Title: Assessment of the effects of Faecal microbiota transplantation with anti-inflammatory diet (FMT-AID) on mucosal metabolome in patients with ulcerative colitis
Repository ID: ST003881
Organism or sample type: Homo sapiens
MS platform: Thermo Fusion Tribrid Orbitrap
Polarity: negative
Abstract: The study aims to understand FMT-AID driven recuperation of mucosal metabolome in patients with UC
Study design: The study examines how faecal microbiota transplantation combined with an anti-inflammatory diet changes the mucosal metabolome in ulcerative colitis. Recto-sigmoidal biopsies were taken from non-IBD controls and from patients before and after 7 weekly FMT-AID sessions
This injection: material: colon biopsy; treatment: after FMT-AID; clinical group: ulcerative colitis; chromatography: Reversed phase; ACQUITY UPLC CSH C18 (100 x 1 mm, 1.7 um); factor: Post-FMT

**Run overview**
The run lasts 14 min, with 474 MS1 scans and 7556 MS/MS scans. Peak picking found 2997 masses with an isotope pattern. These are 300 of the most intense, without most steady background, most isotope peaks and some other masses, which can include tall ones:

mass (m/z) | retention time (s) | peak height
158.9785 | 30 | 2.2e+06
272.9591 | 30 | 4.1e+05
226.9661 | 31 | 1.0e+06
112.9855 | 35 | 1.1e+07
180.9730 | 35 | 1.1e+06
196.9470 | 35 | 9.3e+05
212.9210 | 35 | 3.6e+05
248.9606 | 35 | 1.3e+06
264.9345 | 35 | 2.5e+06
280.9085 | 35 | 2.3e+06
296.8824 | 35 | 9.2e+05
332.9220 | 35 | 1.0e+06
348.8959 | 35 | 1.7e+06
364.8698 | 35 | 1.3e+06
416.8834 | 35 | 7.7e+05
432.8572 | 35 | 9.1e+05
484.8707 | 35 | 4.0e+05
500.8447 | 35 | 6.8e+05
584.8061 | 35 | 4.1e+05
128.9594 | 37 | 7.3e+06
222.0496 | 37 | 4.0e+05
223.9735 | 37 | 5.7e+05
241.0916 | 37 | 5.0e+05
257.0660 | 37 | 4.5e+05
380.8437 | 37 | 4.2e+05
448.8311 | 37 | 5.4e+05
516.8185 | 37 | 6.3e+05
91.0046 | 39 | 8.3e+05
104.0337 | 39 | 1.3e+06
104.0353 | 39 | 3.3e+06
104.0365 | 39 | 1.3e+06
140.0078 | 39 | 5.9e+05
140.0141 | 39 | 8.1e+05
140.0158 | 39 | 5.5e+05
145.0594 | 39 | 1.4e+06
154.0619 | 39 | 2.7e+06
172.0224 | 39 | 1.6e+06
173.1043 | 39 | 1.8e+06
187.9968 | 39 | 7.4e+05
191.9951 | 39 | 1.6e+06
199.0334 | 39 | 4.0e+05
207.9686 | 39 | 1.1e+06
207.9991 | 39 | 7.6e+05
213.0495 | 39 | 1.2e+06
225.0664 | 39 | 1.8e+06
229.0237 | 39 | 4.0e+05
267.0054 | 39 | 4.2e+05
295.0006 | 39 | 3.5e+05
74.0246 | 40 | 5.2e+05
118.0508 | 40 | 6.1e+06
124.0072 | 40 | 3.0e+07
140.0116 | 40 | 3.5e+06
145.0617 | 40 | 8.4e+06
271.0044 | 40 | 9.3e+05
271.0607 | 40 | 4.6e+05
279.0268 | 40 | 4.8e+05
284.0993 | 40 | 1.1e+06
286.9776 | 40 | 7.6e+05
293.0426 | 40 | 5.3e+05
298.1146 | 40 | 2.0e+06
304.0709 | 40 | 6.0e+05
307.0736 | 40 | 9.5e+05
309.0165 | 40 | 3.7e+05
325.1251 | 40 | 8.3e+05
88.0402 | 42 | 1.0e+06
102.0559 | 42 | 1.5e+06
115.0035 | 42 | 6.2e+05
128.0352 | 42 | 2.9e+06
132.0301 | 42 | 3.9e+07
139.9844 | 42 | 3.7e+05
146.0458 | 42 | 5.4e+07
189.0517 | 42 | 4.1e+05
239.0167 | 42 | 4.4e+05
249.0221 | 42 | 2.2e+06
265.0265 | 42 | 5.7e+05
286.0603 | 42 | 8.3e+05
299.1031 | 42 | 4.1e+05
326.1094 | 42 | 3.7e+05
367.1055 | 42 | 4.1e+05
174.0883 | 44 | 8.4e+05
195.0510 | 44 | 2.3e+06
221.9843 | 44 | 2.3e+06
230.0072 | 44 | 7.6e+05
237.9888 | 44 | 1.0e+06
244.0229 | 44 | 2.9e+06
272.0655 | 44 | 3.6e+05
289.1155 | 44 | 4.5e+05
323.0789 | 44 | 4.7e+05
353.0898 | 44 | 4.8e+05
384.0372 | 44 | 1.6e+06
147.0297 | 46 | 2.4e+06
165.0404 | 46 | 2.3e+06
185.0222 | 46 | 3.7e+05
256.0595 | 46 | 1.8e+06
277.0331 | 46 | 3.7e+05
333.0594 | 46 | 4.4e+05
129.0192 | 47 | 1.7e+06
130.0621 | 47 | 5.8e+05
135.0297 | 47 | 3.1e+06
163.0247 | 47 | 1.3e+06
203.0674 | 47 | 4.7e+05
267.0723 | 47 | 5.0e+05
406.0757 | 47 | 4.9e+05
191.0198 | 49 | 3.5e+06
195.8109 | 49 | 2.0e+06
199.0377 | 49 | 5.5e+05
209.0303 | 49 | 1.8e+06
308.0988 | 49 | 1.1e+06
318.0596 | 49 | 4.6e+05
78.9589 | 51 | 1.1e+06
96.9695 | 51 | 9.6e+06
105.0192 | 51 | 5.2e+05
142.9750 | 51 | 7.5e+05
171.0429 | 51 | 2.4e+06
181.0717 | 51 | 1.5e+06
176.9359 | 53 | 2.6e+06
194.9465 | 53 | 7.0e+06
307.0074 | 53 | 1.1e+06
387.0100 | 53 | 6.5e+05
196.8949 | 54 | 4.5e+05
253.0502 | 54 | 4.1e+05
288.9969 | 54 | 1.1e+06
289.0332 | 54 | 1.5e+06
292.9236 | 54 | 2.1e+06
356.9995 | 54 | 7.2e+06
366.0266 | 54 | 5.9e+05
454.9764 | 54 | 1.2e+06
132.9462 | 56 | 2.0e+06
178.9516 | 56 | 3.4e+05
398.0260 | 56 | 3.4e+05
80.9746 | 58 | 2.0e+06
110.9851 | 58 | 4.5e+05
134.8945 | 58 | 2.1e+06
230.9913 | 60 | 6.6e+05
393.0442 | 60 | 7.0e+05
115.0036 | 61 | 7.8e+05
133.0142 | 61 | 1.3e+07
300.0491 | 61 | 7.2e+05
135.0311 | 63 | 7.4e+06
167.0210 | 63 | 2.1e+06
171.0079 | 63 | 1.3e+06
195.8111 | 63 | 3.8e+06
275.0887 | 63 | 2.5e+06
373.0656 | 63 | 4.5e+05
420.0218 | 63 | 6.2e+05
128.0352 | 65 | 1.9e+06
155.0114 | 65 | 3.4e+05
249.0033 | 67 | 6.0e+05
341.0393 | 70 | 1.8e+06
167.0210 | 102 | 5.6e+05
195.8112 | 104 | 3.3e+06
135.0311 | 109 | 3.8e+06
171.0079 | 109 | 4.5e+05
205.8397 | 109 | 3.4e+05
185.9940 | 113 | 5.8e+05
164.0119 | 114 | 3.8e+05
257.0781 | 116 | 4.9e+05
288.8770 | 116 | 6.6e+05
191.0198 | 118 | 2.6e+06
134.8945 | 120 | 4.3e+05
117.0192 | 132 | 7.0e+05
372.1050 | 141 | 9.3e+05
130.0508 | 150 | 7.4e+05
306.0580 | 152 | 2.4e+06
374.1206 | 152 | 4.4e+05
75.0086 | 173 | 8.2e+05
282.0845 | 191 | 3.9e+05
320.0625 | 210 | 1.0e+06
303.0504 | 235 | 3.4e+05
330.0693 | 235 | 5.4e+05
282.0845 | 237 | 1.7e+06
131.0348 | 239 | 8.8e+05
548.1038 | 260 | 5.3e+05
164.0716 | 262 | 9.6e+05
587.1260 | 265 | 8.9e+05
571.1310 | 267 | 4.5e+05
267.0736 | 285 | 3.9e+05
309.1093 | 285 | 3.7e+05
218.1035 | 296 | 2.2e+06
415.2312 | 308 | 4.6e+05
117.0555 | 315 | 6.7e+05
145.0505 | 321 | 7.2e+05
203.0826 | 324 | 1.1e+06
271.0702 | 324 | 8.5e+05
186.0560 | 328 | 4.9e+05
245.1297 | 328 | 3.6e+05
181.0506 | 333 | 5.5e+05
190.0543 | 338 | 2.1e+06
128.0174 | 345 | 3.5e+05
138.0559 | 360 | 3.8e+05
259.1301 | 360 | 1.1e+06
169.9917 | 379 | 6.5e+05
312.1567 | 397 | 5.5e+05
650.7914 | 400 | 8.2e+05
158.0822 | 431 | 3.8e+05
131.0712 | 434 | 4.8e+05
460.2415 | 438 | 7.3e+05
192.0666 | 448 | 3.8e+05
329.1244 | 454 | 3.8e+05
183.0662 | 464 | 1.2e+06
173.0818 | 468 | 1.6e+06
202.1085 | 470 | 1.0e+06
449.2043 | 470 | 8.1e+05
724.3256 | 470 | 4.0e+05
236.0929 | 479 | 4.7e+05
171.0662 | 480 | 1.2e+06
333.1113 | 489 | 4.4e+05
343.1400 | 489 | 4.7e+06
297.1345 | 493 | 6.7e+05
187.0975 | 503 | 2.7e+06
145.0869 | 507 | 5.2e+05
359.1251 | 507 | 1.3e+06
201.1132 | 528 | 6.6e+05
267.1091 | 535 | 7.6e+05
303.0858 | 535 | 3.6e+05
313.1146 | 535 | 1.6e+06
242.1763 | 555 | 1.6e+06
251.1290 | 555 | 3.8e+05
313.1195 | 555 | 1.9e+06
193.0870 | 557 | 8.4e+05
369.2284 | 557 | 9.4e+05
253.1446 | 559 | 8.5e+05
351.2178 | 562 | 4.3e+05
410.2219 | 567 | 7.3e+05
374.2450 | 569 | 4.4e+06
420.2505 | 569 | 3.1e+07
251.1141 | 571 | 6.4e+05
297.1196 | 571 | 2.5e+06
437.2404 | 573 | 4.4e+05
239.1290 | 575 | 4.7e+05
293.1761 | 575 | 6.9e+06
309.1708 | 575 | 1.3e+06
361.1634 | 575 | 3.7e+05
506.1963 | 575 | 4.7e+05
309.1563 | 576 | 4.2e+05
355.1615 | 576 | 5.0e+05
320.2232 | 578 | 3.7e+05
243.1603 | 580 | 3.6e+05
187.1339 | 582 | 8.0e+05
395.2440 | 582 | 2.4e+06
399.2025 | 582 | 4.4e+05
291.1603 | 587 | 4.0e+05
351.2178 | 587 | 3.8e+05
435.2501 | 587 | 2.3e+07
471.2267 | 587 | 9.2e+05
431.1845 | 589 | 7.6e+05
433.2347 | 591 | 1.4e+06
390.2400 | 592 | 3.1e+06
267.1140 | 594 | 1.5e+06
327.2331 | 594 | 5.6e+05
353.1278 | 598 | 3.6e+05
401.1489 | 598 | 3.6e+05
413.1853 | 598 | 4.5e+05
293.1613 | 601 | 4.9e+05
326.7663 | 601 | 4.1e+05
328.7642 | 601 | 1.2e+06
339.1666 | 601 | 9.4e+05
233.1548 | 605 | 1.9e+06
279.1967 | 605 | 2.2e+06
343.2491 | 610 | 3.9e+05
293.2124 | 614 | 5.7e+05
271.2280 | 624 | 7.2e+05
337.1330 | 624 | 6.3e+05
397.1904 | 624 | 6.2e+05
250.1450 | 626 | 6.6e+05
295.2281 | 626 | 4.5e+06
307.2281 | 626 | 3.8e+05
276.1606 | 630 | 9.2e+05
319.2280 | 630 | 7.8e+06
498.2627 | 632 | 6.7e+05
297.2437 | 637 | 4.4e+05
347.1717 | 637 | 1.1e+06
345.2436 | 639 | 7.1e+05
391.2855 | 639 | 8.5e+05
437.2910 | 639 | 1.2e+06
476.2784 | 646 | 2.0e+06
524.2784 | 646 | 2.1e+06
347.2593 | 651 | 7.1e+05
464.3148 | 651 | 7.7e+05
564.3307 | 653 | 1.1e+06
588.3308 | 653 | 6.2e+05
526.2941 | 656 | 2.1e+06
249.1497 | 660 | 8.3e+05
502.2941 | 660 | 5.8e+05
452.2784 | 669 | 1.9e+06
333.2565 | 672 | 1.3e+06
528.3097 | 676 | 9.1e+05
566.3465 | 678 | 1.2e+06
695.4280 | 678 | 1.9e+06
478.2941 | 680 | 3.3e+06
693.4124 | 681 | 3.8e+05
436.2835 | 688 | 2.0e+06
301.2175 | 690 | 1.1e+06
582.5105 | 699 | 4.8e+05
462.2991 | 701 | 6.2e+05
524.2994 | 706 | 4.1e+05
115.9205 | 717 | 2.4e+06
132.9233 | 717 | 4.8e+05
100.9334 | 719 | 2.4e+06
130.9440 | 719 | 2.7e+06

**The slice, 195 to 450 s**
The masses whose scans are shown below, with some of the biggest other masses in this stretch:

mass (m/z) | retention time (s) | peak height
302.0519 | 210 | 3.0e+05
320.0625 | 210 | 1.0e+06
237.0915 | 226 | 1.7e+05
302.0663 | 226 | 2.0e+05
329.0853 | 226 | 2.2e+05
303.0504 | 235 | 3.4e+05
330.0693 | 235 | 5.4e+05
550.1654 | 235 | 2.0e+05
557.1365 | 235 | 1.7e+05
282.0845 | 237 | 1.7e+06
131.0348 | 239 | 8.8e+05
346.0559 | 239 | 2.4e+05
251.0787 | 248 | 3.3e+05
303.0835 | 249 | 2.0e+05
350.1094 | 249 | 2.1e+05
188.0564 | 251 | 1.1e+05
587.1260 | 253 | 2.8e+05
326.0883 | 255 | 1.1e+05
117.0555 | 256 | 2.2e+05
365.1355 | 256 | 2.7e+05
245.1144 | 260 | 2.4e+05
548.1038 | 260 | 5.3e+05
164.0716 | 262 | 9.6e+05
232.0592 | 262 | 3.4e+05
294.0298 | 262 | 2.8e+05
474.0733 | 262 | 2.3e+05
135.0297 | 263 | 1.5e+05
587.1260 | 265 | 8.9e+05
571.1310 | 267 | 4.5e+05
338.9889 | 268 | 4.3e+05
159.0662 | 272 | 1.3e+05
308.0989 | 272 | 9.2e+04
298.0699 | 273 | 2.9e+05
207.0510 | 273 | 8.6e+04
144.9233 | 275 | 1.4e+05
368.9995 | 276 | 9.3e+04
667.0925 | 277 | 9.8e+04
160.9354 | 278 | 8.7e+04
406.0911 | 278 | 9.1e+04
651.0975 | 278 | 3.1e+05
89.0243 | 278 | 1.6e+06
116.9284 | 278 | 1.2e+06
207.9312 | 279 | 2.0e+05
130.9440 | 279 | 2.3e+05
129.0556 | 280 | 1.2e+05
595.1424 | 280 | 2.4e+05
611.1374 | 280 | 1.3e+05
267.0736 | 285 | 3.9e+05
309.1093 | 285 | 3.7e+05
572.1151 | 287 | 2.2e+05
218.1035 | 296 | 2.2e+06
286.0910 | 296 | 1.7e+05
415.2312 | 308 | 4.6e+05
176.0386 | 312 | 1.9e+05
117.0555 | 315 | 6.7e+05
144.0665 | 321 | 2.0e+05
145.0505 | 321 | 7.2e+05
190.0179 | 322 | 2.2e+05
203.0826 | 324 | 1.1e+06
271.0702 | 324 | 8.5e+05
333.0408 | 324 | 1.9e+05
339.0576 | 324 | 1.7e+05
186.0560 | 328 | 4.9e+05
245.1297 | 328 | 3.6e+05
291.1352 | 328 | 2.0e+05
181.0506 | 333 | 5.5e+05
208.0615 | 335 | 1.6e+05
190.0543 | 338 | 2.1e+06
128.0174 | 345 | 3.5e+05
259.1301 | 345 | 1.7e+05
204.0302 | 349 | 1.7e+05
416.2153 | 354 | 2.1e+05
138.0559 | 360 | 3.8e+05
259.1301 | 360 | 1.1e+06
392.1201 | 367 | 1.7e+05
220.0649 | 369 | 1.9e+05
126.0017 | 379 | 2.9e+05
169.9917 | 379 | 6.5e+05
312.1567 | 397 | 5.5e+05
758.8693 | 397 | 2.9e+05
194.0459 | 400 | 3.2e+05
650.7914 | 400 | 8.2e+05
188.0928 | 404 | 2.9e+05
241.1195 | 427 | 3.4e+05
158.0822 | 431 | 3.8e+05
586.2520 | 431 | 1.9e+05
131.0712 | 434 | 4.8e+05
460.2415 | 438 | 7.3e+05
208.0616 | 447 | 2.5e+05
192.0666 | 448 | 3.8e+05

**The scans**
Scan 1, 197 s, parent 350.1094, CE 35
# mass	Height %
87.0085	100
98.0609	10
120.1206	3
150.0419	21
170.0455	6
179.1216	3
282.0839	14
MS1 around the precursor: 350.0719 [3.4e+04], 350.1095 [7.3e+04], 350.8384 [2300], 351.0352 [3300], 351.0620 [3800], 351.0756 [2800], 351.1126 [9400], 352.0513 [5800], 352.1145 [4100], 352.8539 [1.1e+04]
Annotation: C13H20NO10-; most likely C13H21NO10 as [M-H]-. No structure assigned. (p = 0.97).
Peak formulas, by exact mass:
87.0085 = C3H3O3-
98.0609 = C5H8NO-
170.0455 = C7H8NO4- (C6H12O6 lost)
Possible structures for C13H21NO10 [M-H]- (probability):
N-Acetyl-9-O-acetylneuraminic acid, CC(=O)NC1C(O)CC(O)(C(=O)O)OC1C(O)C(O)COC(C)=O (47%)
7-O-Acetyl-N-acetylneuraminic acid, CC(=O)NC1C(O)CC(O)(C(=O)O)OC1C(OC(C)=O)C(O)CO (10%)
CC(=O)NC(C(O)CC(=O)C(=O)O)C(O)C(O)C(O)COC(C)=O (5%)
CC(=O)NC1C(O)CC(O)(C(=O)O)OC1C(O)C(CO)OC(C)=O (4%)
CC(=O)NC1C(OC(C)=O)CC(O)(C(=O)O)OC1C(O)C(O)CO (3%)
not listed (31%)

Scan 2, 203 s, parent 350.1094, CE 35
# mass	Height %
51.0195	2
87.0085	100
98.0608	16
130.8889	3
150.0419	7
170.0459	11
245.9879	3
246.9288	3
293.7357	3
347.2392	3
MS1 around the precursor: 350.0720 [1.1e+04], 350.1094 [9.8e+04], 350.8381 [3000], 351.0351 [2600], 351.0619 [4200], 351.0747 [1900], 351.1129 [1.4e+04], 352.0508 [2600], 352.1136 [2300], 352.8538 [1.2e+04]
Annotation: C13H20NO10-; most likely C13H21NO10 as [M-H]-. No structure assigned. (p = 0.96).
Peak formulas, by exact mass:
87.0085 = C3H3O3-
98.0608 = C5H8NO-
170.0459 = C7H8NO4- (C6H12O6 lost)
Possible structures for C13H21NO10 [M-H]- (probability):
N-Acetyl-9-O-acetylneuraminic acid, CC(=O)NC1C(O)CC(O)(C(=O)O)OC1C(O)C(O)COC(C)=O (47%)
7-O-Acetyl-N-acetylneuraminic acid, CC(=O)NC1C(O)CC(O)(C(=O)O)OC1C(OC(C)=O)C(O)CO (10%)
CC(=O)NC(C(O)CC(=O)C(=O)O)C(O)C(O)C(O)COC(C)=O (5%)
CC(=O)NC1C(O)CC(O)(C(=O)O)OC1C(O)C(CO)OC(C)=O (4%)
CC(=O)NC1C(OC(C)=O)CC(O)(C(=O)O)OC1C(O)C(O)CO (3%)
not listed (31%)

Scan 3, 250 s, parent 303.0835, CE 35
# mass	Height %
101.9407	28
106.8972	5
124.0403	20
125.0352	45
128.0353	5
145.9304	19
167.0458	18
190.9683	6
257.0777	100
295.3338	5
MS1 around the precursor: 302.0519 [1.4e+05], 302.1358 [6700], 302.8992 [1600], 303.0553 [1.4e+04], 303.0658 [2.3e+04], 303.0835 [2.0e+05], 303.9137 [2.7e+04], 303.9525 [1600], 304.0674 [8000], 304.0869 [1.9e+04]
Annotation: Ion formula C11H15N2O8-; adduct and structure open. (p = 1.00). Class: Pyrimidine nucleosides.
Peak formulas, by exact mass:
124.0403 = C6H6NO2- (C5H9NO6 lost)
125.0352 = C5H5N2O2- (C6H10O6 lost)
128.0353 = C5H6NO3- (C6H9NO5 lost)
167.0458 = C7H7N2O3- (C4H8O5 lost)
257.0777 = C10H13N2O6- (CH2O2 lost)

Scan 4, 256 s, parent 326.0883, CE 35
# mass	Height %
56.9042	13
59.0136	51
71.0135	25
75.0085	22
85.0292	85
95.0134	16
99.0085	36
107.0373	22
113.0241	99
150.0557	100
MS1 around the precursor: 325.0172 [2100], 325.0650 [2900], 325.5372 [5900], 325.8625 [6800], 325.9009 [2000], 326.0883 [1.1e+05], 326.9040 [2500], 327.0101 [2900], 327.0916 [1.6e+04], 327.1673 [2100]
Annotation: C14H17NO8, [M-H]-: Acetaminophen glucuronide or an isomer (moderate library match). CC(=O)Nc1ccc(OC2OC(C(=O)O)C(O)C(O)C2O)cc1.
Peak formulas, by exact mass:
59.0136 = C2H3O2-
71.0135 = C3H3O2-
85.0292 = C4H5O2-
95.0134 = C5H3O2-
99.0085 = C4H3O3-
107.0373 = C6H5NO-•
113.0241 = C5H5O3-
150.0557 = C8H8NO2- (C6H8O6 lost)

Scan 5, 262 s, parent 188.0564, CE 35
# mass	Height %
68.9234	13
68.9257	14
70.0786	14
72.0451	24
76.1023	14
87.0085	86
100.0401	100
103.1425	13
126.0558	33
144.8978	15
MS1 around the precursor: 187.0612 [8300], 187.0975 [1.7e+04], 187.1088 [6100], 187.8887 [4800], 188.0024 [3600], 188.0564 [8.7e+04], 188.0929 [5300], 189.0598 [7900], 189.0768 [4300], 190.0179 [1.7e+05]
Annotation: Ion formula C7H10NO5-; adduct and structure open. (p = 1.00).
Peak formulas, by exact mass:
72.0451 = C3H6NO- (C4H4O4 lost)
87.0085 = C3H3O3- (C4H7NO2 lost)
100.0401 = C4H6NO2- (C3H4O3 lost)
126.0558 = C6H8NO2- (CH2O3 lost)

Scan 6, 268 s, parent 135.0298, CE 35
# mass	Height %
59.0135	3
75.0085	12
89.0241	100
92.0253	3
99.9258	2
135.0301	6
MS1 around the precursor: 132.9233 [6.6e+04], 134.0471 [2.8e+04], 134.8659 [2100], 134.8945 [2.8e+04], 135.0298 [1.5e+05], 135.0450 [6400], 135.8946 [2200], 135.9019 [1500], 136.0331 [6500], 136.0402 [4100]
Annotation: Ion formula C4H7O5-; adduct and structure open. (p = 1.00).
Peak formulas, by exact mass:
75.0085 = C2H3O3- (C2H4O2 lost)
89.0241 = C3H5O3- (CH2O2 lost)
135.0301 = precursor

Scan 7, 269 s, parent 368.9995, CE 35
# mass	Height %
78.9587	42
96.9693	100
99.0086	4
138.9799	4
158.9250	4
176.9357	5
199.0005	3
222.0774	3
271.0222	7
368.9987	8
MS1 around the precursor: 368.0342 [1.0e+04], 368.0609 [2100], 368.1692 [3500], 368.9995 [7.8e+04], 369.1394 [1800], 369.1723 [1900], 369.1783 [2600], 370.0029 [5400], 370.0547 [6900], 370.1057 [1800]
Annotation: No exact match. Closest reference: Fructose 1,6-biphosphate, O=C(C(O)COP(=O)(O)O)C(O)C(O)COP(=O)(O)O ([M-H]- 338.9888), shifted by +30.0106 (+CH2O). Ion C7H15O13P2-, neutral C7H16O13P2.
Peak formulas, by exact mass:
78.9587 = O3P-
96.9693 = H2O4P-
138.9799 = C2H4O5P-
199.0005 = C4H8O7P- (C3H7O6P lost)
271.0222 = C7H12O9P- (H3PO4 lost)
368.9987 = precursor

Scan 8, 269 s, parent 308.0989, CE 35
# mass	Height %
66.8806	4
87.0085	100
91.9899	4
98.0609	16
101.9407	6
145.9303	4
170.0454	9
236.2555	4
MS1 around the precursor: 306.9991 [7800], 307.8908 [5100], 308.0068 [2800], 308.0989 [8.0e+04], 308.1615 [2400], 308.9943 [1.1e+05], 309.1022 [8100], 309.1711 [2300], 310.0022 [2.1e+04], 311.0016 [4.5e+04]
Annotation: C11H18NO9-; most likely C11H19NO9 as [M-H]-. No structure assigned. (p = 0.99).
Peak formulas, by exact mass:
87.0085 = C3H3O3-
98.0609 = C5H8NO-
170.0454 = C7H8NO4- (C4H10O5 lost)

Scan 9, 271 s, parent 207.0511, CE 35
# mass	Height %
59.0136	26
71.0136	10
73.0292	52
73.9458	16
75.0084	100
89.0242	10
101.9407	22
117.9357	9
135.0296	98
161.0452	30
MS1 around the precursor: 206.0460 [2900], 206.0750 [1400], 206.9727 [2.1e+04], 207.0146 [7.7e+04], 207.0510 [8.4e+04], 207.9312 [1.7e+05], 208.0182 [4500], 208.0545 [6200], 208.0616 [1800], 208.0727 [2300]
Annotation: Ion formula C7H11O7-; adduct and structure open. (p = 0.99).
Peak formulas, by exact mass:
59.0136 = C2H3O2- (C5H8O5 lost)
71.0136 = C3H3O2- (C4H8O5 lost)
73.0292 = C3H5O2- (C4H6O5 lost)
75.0084 = C2H3O3- (C5H8O4 lost)
89.0242 = C3H5O3- (C4H6O4 lost)
135.0296 = C4H7O5- (C3H4O2 lost)
161.0452 = C6H9O5- (CH2O2 lost)

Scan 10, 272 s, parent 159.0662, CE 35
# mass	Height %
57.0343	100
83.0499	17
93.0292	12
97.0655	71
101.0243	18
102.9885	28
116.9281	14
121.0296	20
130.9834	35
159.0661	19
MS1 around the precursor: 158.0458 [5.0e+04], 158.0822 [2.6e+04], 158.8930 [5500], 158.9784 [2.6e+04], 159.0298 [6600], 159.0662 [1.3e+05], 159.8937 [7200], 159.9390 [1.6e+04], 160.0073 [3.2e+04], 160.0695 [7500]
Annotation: Ion formula C7H11O4-; adduct and structure open. (p = 0.99).
Peak formulas, by exact mass:
57.0343 = C3H5O- (C4H6O3 lost)
83.0499 = C5H7O- (C2H4O3 lost)
97.0655 = C6H9O- (CH2O3 lost)
101.0243 = C4H5O3- (C3H6O lost)
159.0661 = precursor

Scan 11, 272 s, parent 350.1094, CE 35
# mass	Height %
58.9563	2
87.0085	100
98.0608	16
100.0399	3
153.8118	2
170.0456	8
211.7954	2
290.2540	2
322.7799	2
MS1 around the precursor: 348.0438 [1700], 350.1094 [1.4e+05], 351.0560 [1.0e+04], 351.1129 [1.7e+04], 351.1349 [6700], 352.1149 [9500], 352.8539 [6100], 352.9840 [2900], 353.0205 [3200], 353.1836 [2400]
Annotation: C13H20NO10-; most likely C13H21NO10 as [M-H]-. No structure assigned. (p = 0.95).
Peak formulas, by exact mass:
87.0085 = C3H3O3-
98.0608 = C5H8NO-
170.0456 = C7H8NO4- (C6H12O6 lost)
Possible structures for C13H21NO10 [M-H]- (probability):
N-Acetyl-9-O-acetylneuraminic acid, CC(=O)NC1C(O)CC(O)(C(=O)O)OC1C(O)C(O)COC(C)=O (47%)
7-O-Acetyl-N-acetylneuraminic acid, CC(=O)NC1C(O)CC(O)(C(=O)O)OC1C(OC(C)=O)C(O)CO (10%)
CC(=O)NC(C(O)CC(=O)C(=O)O)C(O)C(O)C(O)COC(C)=O (5%)
CC(=O)NC1C(O)CC(O)(C(=O)O)OC1C(O)C(CO)OC(C)=O (4%)
CC(=O)NC1C(OC(C)=O)CC(O)(C(=O)O)OC1C(O)C(O)CO (3%)
not listed (31%)

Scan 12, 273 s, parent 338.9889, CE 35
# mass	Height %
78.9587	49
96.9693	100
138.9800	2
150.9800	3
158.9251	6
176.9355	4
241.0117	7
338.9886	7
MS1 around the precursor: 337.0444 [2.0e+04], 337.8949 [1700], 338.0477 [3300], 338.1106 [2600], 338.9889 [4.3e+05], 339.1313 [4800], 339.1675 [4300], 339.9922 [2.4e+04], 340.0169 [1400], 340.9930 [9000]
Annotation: C6H13O12P2-; most likely C6H14O12P2 as [M-H]-. No structure assigned. (p = 0.99).
Peak formulas, by exact mass:
78.9587 = O3P-
96.9693 = H2O4P-
241.0117 = C6H10O8P- (H3PO4 lost)
338.9886 = precursor

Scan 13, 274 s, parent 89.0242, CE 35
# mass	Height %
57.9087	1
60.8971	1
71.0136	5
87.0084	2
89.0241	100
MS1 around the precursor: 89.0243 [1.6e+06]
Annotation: C3H5O3-; most likely C3H6O3 as [M-H]-. No structure assigned. (p = 0.96).
Peak formulas, by exact mass:
71.0136 = C3H3O2- (H2O lost)
89.0241 = precursor
Possible structures for C3H6O3 [M-H]- (probability):
Lactic acid, CC(O)C(=O)O (33%)
Dihydroxyacetone, O=C(CO)CO (9%)
not listed (58%)

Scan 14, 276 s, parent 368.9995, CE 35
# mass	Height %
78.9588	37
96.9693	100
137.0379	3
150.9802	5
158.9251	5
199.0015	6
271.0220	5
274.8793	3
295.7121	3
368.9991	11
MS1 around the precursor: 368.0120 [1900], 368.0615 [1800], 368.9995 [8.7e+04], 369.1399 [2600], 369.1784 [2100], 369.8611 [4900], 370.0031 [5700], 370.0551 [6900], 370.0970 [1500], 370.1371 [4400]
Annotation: C7H15O13P2-; most likely C7H16O13P2 as [M-H]-. No structure assigned. (p = 0.99).
Peak formulas, by exact mass:
78.9588 = O3P-
96.9693 = H2O4P-
150.9802 = C3H4O5P-
199.0015 = C4H8O7P- (C3H7O6P lost)
271.0220 = C7H12O9P- (H3PO4 lost)
368.9991 = precursor
Possible structures for C7H16O13P2 [M-H]- (probability):
sedoheptulose 1,7-bisphosphate, O=C(COP(=O)(O)O)C(O)C(O)C(O)C(O)COP(=O)(O)O (15%)
O=P(O)(O)OCC1OC(O)(COP(=O)(O)O)C(O)C(O)C1O (in silico) (9%)
O=C(CO)C(O)C(O)C(O)C(O)COP(=O)(O)OP(=O)(O)O (6%)
glycero-manno-heptose 1,7-bisphosphate, O=P(O)(O)OCC(O)C1OC(OP(=O)(O)O)C(O)C(O)C1O (4%)
not listed (66%)

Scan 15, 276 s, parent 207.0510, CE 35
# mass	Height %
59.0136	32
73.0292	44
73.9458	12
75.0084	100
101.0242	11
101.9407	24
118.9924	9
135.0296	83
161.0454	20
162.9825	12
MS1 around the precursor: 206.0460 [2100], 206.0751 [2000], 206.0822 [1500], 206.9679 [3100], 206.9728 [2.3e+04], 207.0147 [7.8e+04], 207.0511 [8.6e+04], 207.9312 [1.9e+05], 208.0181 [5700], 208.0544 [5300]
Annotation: Ion formula C7H11O7-; adduct and structure open. (p = 0.99).
Peak formulas, by exact mass:
59.0136 = C2H3O2- (C5H8O5 lost)
73.0292 = C3H5O2- (C4H6O5 lost)
75.0084 = C2H3O3- (C5H8O4 lost)
101.0242 = C4H5O3- (C3H6O4 lost)
135.0296 = C4H7O5- (C3H4O2 lost)
161.0454 = C6H9O5- (CH2O2 lost)

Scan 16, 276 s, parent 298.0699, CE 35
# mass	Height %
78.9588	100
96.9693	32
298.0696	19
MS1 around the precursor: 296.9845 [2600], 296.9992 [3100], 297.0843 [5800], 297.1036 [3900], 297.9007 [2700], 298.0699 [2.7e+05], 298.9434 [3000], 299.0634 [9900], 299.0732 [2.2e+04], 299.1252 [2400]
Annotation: Ion formula C9H17NO8P-; adduct and structure open. (p = 1.00).
Peak formulas, by exact mass:
78.9588 = O3P-
96.9693 = H2O4P-
298.0696 = precursor

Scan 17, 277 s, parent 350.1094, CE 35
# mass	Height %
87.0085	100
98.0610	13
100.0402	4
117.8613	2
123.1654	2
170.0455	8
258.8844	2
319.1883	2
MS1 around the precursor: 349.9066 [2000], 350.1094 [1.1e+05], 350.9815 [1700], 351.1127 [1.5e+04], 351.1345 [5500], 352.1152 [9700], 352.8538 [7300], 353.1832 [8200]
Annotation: C13H20NO10-; most likely C13H21NO10 as [M-H]-. No structure assigned. (p = 0.96).
Peak formulas, by exact mass:
87.0085 = C3H3O3-
98.0610 = C5H8NO-
170.0455 = C7H8NO4- (C6H12O6 lost)
Possible structures for C13H21NO10 [M-H]- (probability):
N-Acetyl-9-O-acetylneuraminic acid, CC(=O)NC1C(O)CC(O)(C(=O)O)OC1C(O)C(O)COC(C)=O (47%)
7-O-Acetyl-N-acetylneuraminic acid, CC(=O)NC1C(O)CC(O)(C(=O)O)OC1C(OC(C)=O)C(O)CO (10%)
CC(=O)NC(C(O)CC(=O)C(=O)O)C(O)C(O)C(O)COC(C)=O (5%)
CC(=O)NC1C(O)CC(O)(C(=O)O)OC1C(O)C(CO)OC(C)=O (4%)
CC(=O)NC1C(OC(C)=O)CC(O)(C(=O)O)OC1C(O)C(O)CO (3%)
not listed (31%)

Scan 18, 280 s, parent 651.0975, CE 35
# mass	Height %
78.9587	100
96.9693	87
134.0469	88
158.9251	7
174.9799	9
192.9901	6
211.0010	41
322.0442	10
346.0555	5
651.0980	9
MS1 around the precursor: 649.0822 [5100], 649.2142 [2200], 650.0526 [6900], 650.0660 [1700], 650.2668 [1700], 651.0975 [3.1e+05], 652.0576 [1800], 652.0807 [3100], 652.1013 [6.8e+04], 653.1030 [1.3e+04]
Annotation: C19H25N8O14P2-; most likely C19H26N8O14P2 as [M-H]-. No structure assigned. (p = 0.99). Class: Pyrimidine nucleotides.
Peak formulas, by exact mass:
78.9587 = O3P-
96.9693 = H2O4P-
134.0469 = C5H4N5-
174.9799 = C5H4O5P-
192.9901 = C5H6O6P-
211.0010 = C5H8O7P-
651.0980 = precursor
Possible structures for C19H26N8O14P2 [M-H]- (probability):
Nc1ccn(C2OC(COP(=O)(O)OC3C(CO)OC(n4cnc5c(N)ncnc54)C3O)C(OP(=O)(O)O)C2O)c(=O)n1 (17%)
Nc1ccn(C2OC(COP(=O)(O)OC3C(COP(=O)(O)O)OC(n4cnc5c(N)ncnc54)C3O)C(O)C2O)c(=O)n1 (6%)
Nc1ccn(C2OC(CO)C(OP(=O)(O)OCC3OC(n4cnc5c(N)ncnc54)C(O)C3OP(=O)(O)O)C2O)c(=O)n1 (in silico) (5%)
Nc1ccn(C2OC(COP(=O)(O)OC3C(CO)OC(n4cnc5c(N)ncnc54)C3OP(=O)(O)O)C(O)C2O)c(=O)n1 (4%)
not listed (68%)

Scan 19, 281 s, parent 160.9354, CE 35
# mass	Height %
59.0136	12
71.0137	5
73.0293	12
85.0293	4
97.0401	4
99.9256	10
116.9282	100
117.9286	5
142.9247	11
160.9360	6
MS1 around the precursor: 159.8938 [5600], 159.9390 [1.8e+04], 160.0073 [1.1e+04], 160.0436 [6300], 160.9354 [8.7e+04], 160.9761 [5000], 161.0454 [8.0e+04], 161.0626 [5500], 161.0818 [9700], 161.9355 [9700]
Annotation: Likely inorganic or metal-containing ion. (p = 0.80) The spectrum may be mixed.

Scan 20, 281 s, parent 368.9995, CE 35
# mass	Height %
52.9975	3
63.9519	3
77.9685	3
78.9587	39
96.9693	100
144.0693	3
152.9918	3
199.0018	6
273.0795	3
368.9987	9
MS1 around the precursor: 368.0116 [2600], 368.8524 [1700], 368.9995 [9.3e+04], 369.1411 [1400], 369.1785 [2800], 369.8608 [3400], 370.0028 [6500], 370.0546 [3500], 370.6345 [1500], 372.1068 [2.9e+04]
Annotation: C7H15O13P2-; most likely C7H16O13P2 as [M-H]-. No structure assigned. (p = 0.97). Class: Organooxygen compounds.
Peak formulas, by exact mass:
78.9587 = O3P-
96.9693 = H2O4P-
199.0018 = C4H8O7P- (C3H7O6P lost)
368.9987 = precursor
Possible structures for C7H16O13P2 [M-H]- (probability):
sedoheptulose 1,7-bisphosphate, O=C(COP(=O)(O)O)C(O)C(O)C(O)C(O)COP(=O)(O)O (15%)
O=P(O)(O)OCC1OC(O)(COP(=O)(O)O)C(O)C(O)C1O (in silico) (9%)
O=C(CO)C(O)C(O)C(O)C(O)COP(=O)(O)OP(=O)(O)O (6%)
glycero-manno-heptose 1,7-bisphosphate, O=P(O)(O)OCC(O)C1OC(OP(=O)(O)O)C(O)C(O)C1O (4%)
not listed (66%)

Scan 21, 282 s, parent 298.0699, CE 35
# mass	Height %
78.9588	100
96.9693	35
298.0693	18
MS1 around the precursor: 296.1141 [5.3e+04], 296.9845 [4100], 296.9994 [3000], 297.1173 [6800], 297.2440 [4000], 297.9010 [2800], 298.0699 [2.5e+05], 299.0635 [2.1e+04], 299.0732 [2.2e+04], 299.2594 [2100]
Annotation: Ion formula C9H17NO8P-; adduct and structure open. (p = 1.00).
Peak formulas, by exact mass:
78.9588 = O3P-
96.9693 = H2O4P-
298.0693 = precursor

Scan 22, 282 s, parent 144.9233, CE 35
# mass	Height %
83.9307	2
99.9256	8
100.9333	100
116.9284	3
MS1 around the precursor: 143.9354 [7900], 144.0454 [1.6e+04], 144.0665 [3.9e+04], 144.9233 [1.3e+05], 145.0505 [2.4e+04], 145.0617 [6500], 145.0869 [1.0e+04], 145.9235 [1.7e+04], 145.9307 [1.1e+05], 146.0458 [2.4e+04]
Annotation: Likely inorganic or metal-containing ion. (p = 0.80)

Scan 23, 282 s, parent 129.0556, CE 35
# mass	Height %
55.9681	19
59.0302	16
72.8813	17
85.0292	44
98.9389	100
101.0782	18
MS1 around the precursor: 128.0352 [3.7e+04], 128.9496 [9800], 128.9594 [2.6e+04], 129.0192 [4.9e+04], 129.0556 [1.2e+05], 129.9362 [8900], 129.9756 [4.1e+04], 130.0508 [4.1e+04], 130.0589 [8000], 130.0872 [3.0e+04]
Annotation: Ion formula probably C6H9O3-. A better scan would help confirm this. Much of the strong signal is not assigned to this ion.

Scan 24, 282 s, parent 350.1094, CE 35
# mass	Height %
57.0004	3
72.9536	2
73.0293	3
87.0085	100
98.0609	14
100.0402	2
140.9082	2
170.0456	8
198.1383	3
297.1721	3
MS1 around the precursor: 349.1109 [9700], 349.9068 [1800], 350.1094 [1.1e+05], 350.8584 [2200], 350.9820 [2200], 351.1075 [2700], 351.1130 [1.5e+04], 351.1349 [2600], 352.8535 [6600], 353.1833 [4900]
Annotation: C13H20NO10-; most likely C13H21NO10 as [M-H]-. No structure assigned. (p = 0.95).
Peak formulas, by exact mass:
87.0085 = C3H3O3-
98.0609 = C5H8NO-
170.0456 = C7H8NO4- (C6H12O6 lost)
Possible structures for C13H21NO10 [M-H]- (probability):
N-Acetyl-9-O-acetylneuraminic acid, CC(=O)NC1C(O)CC(O)(C(=O)O)OC1C(O)C(O)COC(C)=O (47%)
7-O-Acetyl-N-acetylneuraminic acid, CC(=O)NC1C(O)CC(O)(C(=O)O)OC1C(OC(C)=O)C(O)CO (10%)
CC(=O)NC(C(O)CC(=O)C(=O)O)C(O)C(O)C(O)COC(C)=O (5%)
CC(=O)NC1C(O)CC(O)(C(=O)O)OC1C(O)C(CO)OC(C)=O (4%)
CC(=O)NC1C(OC(C)=O)CC(O)(C(=O)O)OC1C(O)C(O)CO (3%)
not listed (31%)

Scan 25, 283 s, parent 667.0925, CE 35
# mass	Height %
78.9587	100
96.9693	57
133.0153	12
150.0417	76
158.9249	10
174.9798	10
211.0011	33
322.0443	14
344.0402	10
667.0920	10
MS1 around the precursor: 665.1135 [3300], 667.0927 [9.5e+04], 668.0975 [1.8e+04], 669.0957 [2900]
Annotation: [M-H]- of C19H26N8O15P2; a weak lead is Nc1ccn(C2OC(COP(=O)(O)O)C(OP(=O)(O)OCC3OC(n4cnc5c(=O)[nH]c(N)nc54)C(O)C3O)C2O)c(=O)n1 or something close to it. (p = 0.53). Class: Pyrimidine nucleotides.
Peak formulas, by exact mass:
78.9587 = O3P-
96.9693 = H2O4P-
150.0417 = C5H4N5O-
174.9798 = C5H4O5P-
211.0011 = C5H8O7P-
667.0920 = precursor
Possible structures for C19H26N8O15P2 [M-H]- (probability):
Nc1ccn(C2OC(COP(=O)(O)O)C(OP(=O)(O)OCC3OC(n4cnc5c(=O)[nH]c(N)nc54)C(O)C3O)C2O)c(=O)n1 (22%)
Nc1ccn(C2OC(COP(=O)(O)OC3C(COP(=O)(O)O)OC(n4cnc5c(O)nc(N)nc54)C3O)C(O)C2O)c(=O)n1 (9%)
Nc1ccn(C2OC(CO)C(OP(=O)(O)OCC3OC(n4cnc5c(=O)[nH]c(N)nc54)C(O)C3OP(=O)(O)O)C2O)c(=O)n1 (7%)
Nc1ccn(C2OC(COP(=O)(O)OC3C(CO)OC(n4cnc5c(=O)[nH]c(N)nc54)C3O)C(OP(=O)(O)O)C2O)c(=O)n1 (in silico) (3%)
not listed (59%)

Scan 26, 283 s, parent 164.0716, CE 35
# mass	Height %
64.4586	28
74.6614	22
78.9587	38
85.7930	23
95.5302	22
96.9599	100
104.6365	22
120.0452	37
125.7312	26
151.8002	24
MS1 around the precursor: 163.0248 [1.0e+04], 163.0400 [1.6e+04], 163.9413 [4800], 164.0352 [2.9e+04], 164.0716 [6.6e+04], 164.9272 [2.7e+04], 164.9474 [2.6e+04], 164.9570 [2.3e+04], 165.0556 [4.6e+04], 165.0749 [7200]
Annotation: Ion formula C9H10NO2-; adduct and structure open. A better scan would help confirm this. Much of the strong signal is not assigned to this ion.

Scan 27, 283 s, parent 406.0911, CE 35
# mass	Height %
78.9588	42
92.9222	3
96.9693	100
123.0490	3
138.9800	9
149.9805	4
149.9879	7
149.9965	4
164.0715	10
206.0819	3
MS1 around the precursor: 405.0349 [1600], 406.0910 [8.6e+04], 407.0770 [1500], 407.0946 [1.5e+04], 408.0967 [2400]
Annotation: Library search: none. Ranked ion formulas (unconfirmed): C16H21ClNO9-, score 0.11.

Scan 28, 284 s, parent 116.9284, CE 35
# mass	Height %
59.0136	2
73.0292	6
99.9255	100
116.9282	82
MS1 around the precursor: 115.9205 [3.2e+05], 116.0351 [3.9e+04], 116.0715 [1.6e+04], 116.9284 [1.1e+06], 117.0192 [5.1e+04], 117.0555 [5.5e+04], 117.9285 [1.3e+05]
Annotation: Likely inorganic or metal-containing ion. (p = 0.65)

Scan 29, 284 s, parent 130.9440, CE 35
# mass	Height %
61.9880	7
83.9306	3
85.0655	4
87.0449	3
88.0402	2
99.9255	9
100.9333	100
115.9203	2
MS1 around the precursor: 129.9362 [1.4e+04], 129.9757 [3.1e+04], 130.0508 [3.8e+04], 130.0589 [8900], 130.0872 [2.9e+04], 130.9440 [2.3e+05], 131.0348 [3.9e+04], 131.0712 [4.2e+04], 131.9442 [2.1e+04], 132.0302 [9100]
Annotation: Likely inorganic or metal-containing ion. (p = 0.80)

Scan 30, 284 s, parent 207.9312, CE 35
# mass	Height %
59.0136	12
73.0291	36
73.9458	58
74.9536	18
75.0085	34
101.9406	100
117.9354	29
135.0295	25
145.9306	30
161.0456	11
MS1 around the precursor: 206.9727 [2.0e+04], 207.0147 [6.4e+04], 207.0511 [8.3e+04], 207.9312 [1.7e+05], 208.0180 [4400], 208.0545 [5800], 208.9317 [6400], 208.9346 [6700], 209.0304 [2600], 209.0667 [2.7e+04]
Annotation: Reads as iron adduct ion (FeC3H4O7-). (p = 0.71)

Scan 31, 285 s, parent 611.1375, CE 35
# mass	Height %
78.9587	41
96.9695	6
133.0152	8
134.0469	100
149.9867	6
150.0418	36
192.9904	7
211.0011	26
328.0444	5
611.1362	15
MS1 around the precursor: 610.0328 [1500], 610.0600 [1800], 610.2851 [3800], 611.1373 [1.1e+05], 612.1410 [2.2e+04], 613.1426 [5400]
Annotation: [M-H]- of C20H25N10O11P; a weak lead is Nc1nc2c(ncn2C2OC(COP(=O)(O)OC3C(CO)OC(n4cnc5c(N)ncnc54)C3O)C(O)C2O)c(=O)[nH]1 or something close to it. (p = 0.53).
Peak formulas, by exact mass:
78.9587 = O3P-
96.9695 = H2O4P-
134.0469 = C5H4N5-
150.0418 = C5H4N5O-
192.9904 = C5H6O6P-
211.0011 = C5H8O7P-
328.0444 = C10H11N5O6P-
611.1362 = precursor
Possible structures for C20H25N10O11P [M-H]- (probability):
Nc1nc2c(ncn2C2OC(COP(=O)(O)OC3C(CO)OC(n4cnc5c(N)ncnc54)C3O)C(O)C2O)c(=O)[nH]1 (24%)
Nc1nc2c(ncn2C2OC(CO)C(O)C2OP(=O)(O)OCC2OC(n3cnc4c(N)ncnc43)C(O)C2O)c(=O)[nH]1 (17%)
Nc1nc2c(ncn2C2OC(CO)C(OP(=O)(O)OCC3OC(n4cnc5c(N)ncnc54)C(O)C3O)C2O)c(=O)[nH]1 (11%)
not listed (48%)

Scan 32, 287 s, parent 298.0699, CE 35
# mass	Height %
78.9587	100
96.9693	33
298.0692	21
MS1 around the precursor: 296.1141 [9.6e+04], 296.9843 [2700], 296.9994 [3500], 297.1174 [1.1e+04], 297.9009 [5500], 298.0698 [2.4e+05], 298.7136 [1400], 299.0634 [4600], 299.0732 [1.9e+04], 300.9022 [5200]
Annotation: C9H17NO8P-; most likely C9H18NO8P as [M-H]-. No structure assigned. (p = 0.96).
Peak formulas, by exact mass:
78.9587 = O3P-
96.9693 = H2O4P-
298.0692 = precursor
Possible structures for C9H18NO8P [M-H]- (probability):
Phosphopantothenic acid, CC(C)(COP(=O)(O)O)C(O)C(=O)NCCC(=O)O (38%)
COC1OC(C)C(ONC(C)=O)CC1OP(=O)(O)O (8%)
not listed (54%)

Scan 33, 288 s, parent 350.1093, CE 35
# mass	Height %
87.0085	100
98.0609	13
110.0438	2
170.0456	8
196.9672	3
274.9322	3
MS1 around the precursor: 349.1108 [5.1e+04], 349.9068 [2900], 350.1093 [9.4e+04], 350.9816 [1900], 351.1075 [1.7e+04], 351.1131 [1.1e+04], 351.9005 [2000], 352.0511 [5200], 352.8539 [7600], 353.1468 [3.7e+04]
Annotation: C13H20NO10-; most likely C13H21NO10 as [M-H]-. No structure assigned. (p = 0.95). Class: Organooxygen compounds.
Peak formulas, by exact mass:
87.0085 = C3H3O3-
98.0609 = C5H8NO-
170.0456 = C7H8NO4- (C6H12O6 lost)
Possible structures for C13H21NO10 [M-H]- (probability):
N-Acetyl-9-O-acetylneuraminic acid, CC(=O)NC1C(O)CC(O)(C(=O)O)OC1C(O)C(O)COC(C)=O (47%)
7-O-Acetyl-N-acetylneuraminic acid, CC(=O)NC1C(O)CC(O)(C(=O)O)OC1C(OC(C)=O)C(O)CO (10%)
CC(=O)NC(C(O)CC(=O)C(=O)O)C(O)C(O)C(O)COC(C)=O (5%)
CC(=O)NC1C(O)CC(O)(C(=O)O)OC1C(O)C(CO)OC(C)=O (4%)
CC(=O)NC1C(OC(C)=O)CC(O)(C(=O)O)OC1C(O)C(O)CO (3%)
not listed (31%)

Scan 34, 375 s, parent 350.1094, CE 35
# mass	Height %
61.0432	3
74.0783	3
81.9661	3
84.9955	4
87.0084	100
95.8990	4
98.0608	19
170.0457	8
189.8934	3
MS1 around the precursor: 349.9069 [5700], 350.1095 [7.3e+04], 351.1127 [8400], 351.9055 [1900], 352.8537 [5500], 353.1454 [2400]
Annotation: C13H20NO10-; most likely C13H21NO10 as [M-H]-. No structure assigned. (p = 0.94). Class: Organooxygen compounds.
Peak formulas, by exact mass:
87.0084 = C3H3O3-
98.0608 = C5H8NO-
170.0457 = C7H8NO4- (C6H12O6 lost)
Possible structures for C13H21NO10 [M-H]- (probability):
N-Acetyl-9-O-acetylneuraminic acid, CC(=O)NC1C(O)CC(O)(C(=O)O)OC1C(O)C(O)COC(C)=O (47%)
7-O-Acetyl-N-acetylneuraminic acid, CC(=O)NC1C(O)CC(O)(C(=O)O)OC1C(OC(C)=O)C(O)CO (10%)
CC(=O)NC(C(O)CC(=O)C(=O)O)C(O)C(O)C(O)COC(C)=O (5%)
CC(=O)NC1C(O)CC(O)(C(=O)O)OC1C(O)C(CO)OC(C)=O (4%)
CC(=O)NC1C(OC(C)=O)CC(O)(C(=O)O)OC1C(O)C(O)CO (3%)
not listed (31%)

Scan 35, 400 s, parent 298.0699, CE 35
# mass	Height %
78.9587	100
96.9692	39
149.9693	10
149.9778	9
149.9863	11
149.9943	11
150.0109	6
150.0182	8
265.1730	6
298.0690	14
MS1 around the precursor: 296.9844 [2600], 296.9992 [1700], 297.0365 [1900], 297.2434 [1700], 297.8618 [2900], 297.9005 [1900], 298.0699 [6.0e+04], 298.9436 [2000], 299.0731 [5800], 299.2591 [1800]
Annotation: C9H17NO8P-; most likely C9H18NO8P as [M-H]-. No structure assigned. A better scan would help confirm this. (p = 0.84).
Peak formulas, by exact mass:
78.9587 = O3P-
96.9692 = H2O4P-
298.0690 = precursor
Possible structures for C9H18NO8P [M-H]- (probability):
Phosphopantothenic acid, CC(C)(COP(=O)(O)O)C(O)C(=O)NCCC(=O)O (37%)
CC(=O)NC1C(O)CC(COP(=O)(O)O)C(O)C1O (6%)
not listed (57%)

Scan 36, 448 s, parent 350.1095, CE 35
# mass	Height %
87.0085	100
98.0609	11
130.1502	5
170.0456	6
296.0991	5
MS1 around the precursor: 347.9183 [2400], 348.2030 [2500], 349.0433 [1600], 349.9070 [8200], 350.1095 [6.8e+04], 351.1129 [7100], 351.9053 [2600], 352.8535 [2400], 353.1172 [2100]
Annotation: C13H20NO10-; most likely C13H21NO10 as [M-H]-. No structure assigned. (p = 0.95).
Peak formulas, by exact mass:
87.0085 = C3H3O3-
98.0609 = C5H8NO-
170.0456 = C7H8NO4- (C6H12O6 lost)
Possible structures for C13H21NO10 [M-H]- (probability):
N-Acetyl-9-O-acetylneuraminic acid, CC(=O)NC1C(O)CC(O)(C(=O)O)OC1C(O)C(O)COC(C)=O (47%)
7-O-Acetyl-N-acetylneuraminic acid, CC(=O)NC1C(O)CC(O)(C(=O)O)OC1C(OC(C)=O)C(O)CO (10%)
CC(=O)NC(C(O)CC(=O)C(=O)O)C(O)C(O)C(O)COC(C)=O (5%)
CC(=O)NC1C(O)CC(O)(C(=O)O)OC1C(O)C(CO)OC(C)=O (4%)
CC(=O)NC1C(OC(C)=O)CC(O)(C(=O)O)OC1C(O)C(O)CO (3%)
not listed (31%)

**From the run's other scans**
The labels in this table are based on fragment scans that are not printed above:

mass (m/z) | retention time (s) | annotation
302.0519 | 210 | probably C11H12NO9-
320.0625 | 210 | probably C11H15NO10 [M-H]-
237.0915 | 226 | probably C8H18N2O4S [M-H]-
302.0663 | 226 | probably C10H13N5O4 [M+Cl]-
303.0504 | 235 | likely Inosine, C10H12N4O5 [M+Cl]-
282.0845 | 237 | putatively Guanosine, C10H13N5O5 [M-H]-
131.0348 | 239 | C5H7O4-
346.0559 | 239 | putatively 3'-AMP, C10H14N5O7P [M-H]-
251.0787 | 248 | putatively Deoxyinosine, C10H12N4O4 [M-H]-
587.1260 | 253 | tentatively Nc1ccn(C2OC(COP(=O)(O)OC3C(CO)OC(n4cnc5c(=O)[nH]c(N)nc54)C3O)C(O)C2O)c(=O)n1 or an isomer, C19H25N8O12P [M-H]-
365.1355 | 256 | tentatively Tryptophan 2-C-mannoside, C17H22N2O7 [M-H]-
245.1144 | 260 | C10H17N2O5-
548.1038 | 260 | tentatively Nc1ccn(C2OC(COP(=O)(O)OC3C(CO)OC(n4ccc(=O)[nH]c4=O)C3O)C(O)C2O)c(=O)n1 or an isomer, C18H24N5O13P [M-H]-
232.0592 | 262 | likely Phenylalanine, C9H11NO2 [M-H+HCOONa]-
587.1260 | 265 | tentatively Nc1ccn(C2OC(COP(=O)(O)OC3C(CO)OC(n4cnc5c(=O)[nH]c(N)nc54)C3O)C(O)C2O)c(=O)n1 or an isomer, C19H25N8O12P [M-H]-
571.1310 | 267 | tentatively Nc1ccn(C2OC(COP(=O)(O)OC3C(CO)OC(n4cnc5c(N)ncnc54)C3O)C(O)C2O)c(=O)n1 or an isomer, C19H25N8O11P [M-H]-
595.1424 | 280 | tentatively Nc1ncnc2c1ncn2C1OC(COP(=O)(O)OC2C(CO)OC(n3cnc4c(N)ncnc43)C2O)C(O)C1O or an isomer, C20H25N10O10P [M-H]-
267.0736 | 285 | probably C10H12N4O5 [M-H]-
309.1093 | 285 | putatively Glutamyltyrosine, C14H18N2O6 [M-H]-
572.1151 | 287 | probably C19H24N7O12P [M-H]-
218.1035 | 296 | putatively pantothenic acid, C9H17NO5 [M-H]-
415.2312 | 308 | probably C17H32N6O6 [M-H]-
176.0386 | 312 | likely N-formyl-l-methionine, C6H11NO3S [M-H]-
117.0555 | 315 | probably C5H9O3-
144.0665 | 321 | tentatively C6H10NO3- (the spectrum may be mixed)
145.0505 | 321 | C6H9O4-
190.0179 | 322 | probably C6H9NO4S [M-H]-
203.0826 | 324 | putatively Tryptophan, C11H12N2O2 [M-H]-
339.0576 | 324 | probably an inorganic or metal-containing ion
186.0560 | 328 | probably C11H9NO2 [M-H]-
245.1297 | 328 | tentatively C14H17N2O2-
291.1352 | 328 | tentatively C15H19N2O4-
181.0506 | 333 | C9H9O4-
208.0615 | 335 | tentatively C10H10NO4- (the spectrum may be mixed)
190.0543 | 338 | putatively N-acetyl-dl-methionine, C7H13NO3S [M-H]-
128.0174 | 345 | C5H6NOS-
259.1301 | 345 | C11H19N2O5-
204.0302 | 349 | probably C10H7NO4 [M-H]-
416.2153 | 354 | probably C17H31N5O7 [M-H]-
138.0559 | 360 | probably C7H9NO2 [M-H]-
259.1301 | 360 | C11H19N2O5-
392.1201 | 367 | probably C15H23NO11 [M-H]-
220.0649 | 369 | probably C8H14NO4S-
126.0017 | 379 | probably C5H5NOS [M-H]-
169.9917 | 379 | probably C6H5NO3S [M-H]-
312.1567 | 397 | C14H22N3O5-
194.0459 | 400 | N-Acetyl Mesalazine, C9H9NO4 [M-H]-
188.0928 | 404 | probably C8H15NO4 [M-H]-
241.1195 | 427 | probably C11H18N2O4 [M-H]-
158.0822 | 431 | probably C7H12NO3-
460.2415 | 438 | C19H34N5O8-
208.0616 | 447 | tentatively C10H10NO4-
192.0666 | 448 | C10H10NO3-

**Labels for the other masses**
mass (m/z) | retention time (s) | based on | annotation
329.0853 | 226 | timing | probably [M+NO3]- of the molecule that gives 302.0663 (C10H13N5O4)
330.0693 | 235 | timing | probably [M+NO3]- of the molecule that gives 303.0504 (likely Inosine)
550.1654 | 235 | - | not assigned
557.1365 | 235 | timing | probably [2M+Na-2H]- of the molecule that gives 303.0504 (likely Inosine)
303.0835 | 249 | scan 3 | C11H15N2O8-
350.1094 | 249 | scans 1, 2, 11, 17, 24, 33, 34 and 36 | probably C13H21NO10 [M-H]-
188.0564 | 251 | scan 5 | C7H10NO5-
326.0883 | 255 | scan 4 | tentatively Acetaminophen glucuronide or an isomer, C14H17NO8 [M-H]-
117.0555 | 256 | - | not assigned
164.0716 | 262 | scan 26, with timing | probably [M-H]- of the molecule that gives 232.0592 (likely Phenylalanine)
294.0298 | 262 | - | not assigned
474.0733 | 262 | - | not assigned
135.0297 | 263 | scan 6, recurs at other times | C4H7O5- (perhaps background, or a peak's tail)
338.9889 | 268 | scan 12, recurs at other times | probably C6H14O12P2 [M-H]- (perhaps background, or a peak's tail)
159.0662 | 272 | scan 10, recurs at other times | C7H11O4- (perhaps background, or a peak's tail)
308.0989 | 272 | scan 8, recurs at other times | probably C11H19NO9 [M-H]- (perhaps background, or a peak's tail)
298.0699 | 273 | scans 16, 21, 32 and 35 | probably C9H18NO8P [M-H]-
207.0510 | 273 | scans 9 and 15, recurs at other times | C7H11O7- (perhaps background, or a peak's tail)
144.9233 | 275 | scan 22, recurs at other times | probably an inorganic or metal-containing ion (perhaps background, or a peak's tail)
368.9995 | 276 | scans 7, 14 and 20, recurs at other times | probably C7H16O13P2 [M-H]- (perhaps background, or a peak's tail)
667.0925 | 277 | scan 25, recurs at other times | tentatively Nc1ccn(C2OC(COP(=O)(O)O)C(OP(=O)(O)OCC3OC(n4cnc5c(=O)[nH]c(N)nc54)C(O)C3O)C2O)c(=O)n1 or an isomer, C19H26N8O15P2 [M-H]- (perhaps background, or a peak's tail)
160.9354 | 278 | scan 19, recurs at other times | probably an inorganic or metal-containing ion (perhaps background, or a peak's tail)
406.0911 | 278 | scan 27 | not assigned
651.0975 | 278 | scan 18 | probably C19H26N8O14P2 [M-H]-
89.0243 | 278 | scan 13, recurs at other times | probably C3H6O3 [M-H]- (perhaps background, or a peak's tail)
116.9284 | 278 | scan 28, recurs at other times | probably an inorganic or metal-containing ion (perhaps background, or a peak's tail)
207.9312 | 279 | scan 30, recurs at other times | probably an iron adduct ion (perhaps background, or a peak's tail)
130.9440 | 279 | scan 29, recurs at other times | probably an inorganic or metal-containing ion (perhaps background, or a peak's tail)
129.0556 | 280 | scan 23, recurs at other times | tentatively C6H9O3- (the spectrum may be mixed) (perhaps background, or a peak's tail)
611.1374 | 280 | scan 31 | tentatively Nc1nc2c(ncn2C2OC(COP(=O)(O)OC3C(CO)OC(n4cnc5c(N)ncnc54)C3O)C(O)C2O)c(=O)[nH]1 or an isomer, C20H25N10O11P [M-H]-
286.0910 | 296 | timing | probably [M-H+HCOONa]- of the molecule that gives 218.1035 (putatively pantothenic acid)
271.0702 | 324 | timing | probably [M-H+HCOONa]- of the molecule that gives 203.0826 (putatively Tryptophan)
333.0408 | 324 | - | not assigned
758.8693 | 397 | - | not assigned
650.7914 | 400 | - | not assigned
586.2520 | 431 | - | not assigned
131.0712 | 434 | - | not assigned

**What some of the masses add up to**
- At 226 s, 2 masses probably come from one molecule, C10H13N5O4: 302.0663 [M+Cl]- and 329.0853 [M+NO3]-.
- At 235 s, 3 masses probably come from one molecule, likely Inosine (C10H12N4O5): 303.0504 [M+Cl]-, 330.0693 [M+NO3]- and 557.1365 [2M+Na-2H]-.
- At 262 s, 2 masses probably come from one molecule, likely Phenylalanine (C9H11NO2): 232.0592 [M-H+HCOONa]- and 164.0716 [M-H]-.
- At 296 s, 2 masses probably come from one molecule, putatively pantothenic acid (C9H17NO5): 218.1035 [M-H]- and 286.0910 [M-H+HCOONa]-.
- At 324 s, 2 masses probably come from one molecule, putatively Tryptophan (C11H12N2O2): 203.0826 [M-H]- and 271.0702 [M-H+HCOONa]-.